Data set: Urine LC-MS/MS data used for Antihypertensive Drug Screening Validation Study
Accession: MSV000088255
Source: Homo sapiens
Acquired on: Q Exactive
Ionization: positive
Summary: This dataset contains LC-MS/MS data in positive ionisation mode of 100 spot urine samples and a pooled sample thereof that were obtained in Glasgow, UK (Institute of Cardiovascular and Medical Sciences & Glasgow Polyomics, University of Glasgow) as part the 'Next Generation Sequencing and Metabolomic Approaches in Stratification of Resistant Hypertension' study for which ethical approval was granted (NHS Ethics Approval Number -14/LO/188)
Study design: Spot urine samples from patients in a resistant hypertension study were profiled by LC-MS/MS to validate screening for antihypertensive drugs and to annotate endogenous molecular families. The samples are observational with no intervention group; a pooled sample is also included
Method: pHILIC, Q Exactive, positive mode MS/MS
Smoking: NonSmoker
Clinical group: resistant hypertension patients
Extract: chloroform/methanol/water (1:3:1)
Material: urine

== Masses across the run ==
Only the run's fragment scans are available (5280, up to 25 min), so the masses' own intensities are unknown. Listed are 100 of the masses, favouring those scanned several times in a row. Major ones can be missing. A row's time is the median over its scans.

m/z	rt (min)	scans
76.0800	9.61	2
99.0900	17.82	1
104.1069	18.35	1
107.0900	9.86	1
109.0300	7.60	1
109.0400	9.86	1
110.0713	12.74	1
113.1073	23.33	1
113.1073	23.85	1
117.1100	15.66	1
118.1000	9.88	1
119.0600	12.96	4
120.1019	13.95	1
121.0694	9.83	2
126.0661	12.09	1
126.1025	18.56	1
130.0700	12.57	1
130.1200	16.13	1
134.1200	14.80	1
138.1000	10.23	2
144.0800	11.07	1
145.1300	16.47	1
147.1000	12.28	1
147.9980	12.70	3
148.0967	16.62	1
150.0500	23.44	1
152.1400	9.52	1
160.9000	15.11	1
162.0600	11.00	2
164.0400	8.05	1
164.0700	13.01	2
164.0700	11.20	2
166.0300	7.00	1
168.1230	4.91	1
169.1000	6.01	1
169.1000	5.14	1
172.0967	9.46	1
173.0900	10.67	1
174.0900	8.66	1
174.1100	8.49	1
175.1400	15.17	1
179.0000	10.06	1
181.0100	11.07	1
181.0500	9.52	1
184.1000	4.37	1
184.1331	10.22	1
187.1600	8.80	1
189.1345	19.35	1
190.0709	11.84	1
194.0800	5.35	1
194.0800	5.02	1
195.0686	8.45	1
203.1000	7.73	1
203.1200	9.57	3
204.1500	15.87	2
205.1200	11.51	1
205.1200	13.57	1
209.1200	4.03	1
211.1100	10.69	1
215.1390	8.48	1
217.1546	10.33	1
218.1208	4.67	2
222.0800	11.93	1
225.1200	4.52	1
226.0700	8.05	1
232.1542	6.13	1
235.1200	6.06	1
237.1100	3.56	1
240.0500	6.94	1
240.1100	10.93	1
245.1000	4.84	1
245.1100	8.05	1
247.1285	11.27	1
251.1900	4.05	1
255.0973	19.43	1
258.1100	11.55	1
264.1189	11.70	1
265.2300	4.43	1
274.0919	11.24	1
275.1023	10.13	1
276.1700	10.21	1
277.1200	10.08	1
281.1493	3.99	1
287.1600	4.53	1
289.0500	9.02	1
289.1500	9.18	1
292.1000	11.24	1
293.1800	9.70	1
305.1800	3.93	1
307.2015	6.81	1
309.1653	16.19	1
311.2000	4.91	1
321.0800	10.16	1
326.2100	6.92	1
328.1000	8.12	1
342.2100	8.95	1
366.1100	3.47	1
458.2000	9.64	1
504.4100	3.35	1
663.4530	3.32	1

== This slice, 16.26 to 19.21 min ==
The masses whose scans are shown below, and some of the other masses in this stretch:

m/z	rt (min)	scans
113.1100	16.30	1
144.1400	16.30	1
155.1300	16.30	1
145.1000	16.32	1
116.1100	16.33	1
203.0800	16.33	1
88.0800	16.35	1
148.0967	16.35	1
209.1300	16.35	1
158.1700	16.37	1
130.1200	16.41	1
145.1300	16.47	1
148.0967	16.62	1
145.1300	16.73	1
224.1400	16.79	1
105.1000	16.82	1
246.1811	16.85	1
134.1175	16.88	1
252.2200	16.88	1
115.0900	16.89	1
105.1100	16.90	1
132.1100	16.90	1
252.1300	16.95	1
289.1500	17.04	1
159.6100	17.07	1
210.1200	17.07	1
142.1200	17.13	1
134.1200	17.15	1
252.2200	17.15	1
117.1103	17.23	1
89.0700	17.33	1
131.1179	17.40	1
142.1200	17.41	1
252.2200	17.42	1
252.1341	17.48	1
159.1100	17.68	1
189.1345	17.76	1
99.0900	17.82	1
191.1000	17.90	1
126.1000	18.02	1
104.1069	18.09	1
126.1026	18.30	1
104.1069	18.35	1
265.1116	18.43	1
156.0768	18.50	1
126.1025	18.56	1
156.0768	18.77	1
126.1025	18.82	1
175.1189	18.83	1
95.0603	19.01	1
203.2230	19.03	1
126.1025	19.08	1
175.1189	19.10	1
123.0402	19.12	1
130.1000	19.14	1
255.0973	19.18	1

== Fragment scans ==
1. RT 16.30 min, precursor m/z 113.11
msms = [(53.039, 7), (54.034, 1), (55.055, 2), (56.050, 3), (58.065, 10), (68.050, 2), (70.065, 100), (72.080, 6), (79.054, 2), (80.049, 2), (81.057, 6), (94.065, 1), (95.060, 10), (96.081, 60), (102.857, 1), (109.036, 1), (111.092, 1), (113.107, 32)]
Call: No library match. No formula scored well.

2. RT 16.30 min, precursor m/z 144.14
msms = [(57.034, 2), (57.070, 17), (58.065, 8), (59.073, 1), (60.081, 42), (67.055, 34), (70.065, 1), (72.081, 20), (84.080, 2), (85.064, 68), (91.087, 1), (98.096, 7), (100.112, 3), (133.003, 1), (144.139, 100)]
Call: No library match. No formula scored well. Fragments with one fitting formula: 72.081 C4H10N+, 60.081 C3H10N+, 58.065 C3H8N+, 57.070 C4H9+.

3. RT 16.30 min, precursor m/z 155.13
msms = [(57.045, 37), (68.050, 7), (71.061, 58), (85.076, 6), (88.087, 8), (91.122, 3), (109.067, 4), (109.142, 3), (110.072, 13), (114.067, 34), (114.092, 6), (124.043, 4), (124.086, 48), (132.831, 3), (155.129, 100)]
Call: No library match. No formula scored well. Fragments with one fitting formula: 110.072 C5H8N3+, 88.087 C3H10N3+, 71.061 C3H7N2+, 68.050 C4H6N+, 57.045 C2H5N2+. Commonly read as 110.072 (histidine immonium), though other structures fit.

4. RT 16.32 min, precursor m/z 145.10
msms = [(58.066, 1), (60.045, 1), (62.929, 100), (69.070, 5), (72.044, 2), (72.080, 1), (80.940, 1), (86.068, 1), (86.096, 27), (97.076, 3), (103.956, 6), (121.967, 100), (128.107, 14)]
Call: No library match. No formula scored well. Fragments with one fitting formula: 69.070 C5H9+.

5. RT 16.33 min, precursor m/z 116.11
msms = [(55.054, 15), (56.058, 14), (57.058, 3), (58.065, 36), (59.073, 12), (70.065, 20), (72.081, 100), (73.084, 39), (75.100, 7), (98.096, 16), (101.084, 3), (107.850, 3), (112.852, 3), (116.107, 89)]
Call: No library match. No formula scored well.

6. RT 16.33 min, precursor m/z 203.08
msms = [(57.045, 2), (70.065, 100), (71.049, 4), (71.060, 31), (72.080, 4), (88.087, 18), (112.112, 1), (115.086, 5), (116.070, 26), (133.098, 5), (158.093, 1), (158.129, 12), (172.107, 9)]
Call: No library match. No formula scored well. Fragments with one fitting formula: 88.087 C3H10N3+, 71.060 C3H7N2+, 70.065 C4H8N+. Commonly read as 70.065 (proline immonium), though other structures fit.

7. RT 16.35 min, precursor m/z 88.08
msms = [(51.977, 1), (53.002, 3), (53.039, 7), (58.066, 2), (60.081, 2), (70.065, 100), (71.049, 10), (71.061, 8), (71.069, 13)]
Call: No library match. No formula scored well.

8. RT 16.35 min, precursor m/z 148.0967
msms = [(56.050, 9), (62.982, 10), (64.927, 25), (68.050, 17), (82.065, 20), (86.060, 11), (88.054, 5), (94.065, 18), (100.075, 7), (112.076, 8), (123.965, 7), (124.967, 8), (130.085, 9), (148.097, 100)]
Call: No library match. No formula scored well. Fragments with one fitting formula: 100.075 C5H10NO+, 86.060 C4H8NO+, 82.065 C5H8N+, 56.050 C3H6N+.

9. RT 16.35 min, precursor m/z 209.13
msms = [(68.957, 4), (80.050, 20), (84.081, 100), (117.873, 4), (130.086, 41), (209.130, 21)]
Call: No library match. No formula scored well. Fragments with one fitting formula: 130.086 C6H12NO2+, 84.081 C5H10N+, 80.050 C5H6N+. Commonly read as 84.081 (lysine or pipecolate immonium), though other structures fit.

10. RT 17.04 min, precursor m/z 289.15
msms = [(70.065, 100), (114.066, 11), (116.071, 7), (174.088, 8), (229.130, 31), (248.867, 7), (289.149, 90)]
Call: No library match. No formula scored well. Fragments with one fitting formula: 116.071 C5H10NO2+, 70.065 C4H8N+. Commonly read as 70.065 (proline immonium), though other structures fit.

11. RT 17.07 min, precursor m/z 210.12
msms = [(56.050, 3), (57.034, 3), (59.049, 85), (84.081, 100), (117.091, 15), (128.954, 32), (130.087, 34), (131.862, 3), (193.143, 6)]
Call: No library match. No formula scored well. Fragments with one fitting formula: 130.087 C6H12NO2+, 117.091 C6H13O2+, 84.081 C5H10N+, 59.049 C3H7O+. Commonly read as 84.081 (lysine or pipecolate immonium), though other structures fit.

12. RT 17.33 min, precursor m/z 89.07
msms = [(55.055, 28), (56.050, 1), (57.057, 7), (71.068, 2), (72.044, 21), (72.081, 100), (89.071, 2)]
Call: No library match. No formula scored well. Fragments with one fitting formula: 72.044 C3H6NO+.

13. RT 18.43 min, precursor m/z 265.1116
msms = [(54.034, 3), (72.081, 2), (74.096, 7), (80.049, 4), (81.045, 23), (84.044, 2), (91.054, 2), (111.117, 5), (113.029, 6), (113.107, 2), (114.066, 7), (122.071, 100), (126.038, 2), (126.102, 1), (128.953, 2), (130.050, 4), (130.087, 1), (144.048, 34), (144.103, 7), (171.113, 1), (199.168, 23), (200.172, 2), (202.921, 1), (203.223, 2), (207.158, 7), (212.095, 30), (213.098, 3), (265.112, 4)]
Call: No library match. No formula scored well. Fragments with one fitting formula: 122.071 C6H8N3+, 114.066 C4H8N3O+, 81.045 C4H5N2+, 74.096 C4H12N+.

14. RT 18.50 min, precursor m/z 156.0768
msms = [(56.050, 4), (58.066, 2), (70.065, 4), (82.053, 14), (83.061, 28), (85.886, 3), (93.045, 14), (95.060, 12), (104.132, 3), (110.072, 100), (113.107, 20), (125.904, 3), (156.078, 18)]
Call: Neutral formula C6H9N3O2 ([M+H]+); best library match histidine, SMILES NC(Cc1c[nH]cn1)C(=O)O. Class: Organic acids and derivatives / Carboxylic acids and derivatives.

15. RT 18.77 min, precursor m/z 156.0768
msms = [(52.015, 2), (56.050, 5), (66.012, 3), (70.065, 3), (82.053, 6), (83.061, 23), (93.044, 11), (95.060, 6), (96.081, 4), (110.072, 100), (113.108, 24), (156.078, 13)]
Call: Neutral formula C6H9N3O2 ([M+H]+); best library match histidine, SMILES NC(Cc1c[nH]cn1)C(=O)O. Stereochemistry is not determined. Compound class: Organic acids and derivatives > Carboxylic acids and derivatives.

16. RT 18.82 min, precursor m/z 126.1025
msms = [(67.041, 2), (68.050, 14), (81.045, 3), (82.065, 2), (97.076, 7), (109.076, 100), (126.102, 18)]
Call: [M+H]+, C6H11N3, Cn1cnc(CCN)c1, 1-Methylhistamine [level 2]. Belongs to Organic nitrogen compounds > Organonitrogen compounds.

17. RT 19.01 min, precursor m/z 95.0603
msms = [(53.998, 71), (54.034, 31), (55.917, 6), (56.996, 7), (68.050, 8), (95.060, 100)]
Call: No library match. No formula scored well. Fragments with one fitting formula: 68.050 C4H6N+, 54.034 C3H4N+.

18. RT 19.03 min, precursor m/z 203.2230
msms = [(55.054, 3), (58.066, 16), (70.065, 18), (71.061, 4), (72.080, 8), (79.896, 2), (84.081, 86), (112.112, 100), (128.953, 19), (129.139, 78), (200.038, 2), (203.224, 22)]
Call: Putatively Spermine (C10H26N4, [M+H]+): NCCCNCCCCNCCCN. Belongs to Organic nitrogen compounds / Organonitrogen compounds.

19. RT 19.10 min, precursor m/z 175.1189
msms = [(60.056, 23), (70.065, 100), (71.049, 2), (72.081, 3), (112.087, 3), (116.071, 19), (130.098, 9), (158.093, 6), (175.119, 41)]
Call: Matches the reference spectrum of Arginine. Formula C6H14N4O2, ion [M+H]+, structure N=C(N)NCCCC(N)C(=O)O. No standard was run, so an isomer is possible. Belongs to Organic acids and derivatives > Carboxylic acids and derivatives.

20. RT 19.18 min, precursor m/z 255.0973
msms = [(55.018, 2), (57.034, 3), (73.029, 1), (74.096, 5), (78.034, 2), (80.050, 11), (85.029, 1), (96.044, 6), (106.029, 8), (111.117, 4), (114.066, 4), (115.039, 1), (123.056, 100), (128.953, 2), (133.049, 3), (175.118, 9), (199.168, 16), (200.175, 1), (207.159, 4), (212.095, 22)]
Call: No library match. No formula scored well. Fragments with one fitting formula: 96.044 C5H6NO+, 80.050 C5H6N+, 74.096 C4H12N+.

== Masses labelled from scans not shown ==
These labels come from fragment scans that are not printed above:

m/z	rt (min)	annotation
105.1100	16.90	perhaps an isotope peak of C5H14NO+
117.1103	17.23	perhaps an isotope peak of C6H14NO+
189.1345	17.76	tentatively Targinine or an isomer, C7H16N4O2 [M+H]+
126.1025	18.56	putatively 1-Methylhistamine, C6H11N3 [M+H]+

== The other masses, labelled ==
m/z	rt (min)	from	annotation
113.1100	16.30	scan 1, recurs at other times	no label (perhaps background, or a peak's tail)
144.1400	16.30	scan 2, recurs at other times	no label (perhaps background, or a peak's tail)
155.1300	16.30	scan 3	no label
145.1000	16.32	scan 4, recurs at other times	no label (perhaps background, or a peak's tail)
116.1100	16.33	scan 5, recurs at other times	no label (perhaps background, or a peak's tail)
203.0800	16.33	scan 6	no label
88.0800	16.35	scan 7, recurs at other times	no label (perhaps background, or a peak's tail)
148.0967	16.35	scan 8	no label
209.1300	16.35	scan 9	no label
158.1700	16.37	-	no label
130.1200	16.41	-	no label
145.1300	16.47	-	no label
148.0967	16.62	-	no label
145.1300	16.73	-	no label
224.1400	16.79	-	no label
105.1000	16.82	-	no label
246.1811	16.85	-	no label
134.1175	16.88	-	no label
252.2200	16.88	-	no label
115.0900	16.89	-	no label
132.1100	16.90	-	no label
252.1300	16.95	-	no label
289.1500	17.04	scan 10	no label
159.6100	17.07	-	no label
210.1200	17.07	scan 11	no label
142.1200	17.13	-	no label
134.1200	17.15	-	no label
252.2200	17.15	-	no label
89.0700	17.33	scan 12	no label
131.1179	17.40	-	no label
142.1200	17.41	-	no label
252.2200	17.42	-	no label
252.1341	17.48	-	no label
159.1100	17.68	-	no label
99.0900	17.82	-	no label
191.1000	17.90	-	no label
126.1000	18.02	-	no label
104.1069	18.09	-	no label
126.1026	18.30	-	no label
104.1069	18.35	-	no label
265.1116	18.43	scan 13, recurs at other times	no label (perhaps background, or a peak's tail)
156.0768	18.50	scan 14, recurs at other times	putatively histidine, C6H9N3O2 [M+H]+ (perhaps background, or a peak's tail)
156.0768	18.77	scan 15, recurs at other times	putatively histidine, C6H9N3O2 [M+H]+ (perhaps background, or a peak's tail)
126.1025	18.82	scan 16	putatively 1-Methylhistamine, C6H11N3 [M+H]+
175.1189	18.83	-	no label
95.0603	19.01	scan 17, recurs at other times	no label (perhaps background, or a peak's tail)
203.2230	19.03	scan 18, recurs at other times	putatively Spermine, C10H26N4 [M+H]+ (perhaps background, or a peak's tail)
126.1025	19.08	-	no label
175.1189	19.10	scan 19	putatively Arginine, C6H14N4O2 [M+H]+
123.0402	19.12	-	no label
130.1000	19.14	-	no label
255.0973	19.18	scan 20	no label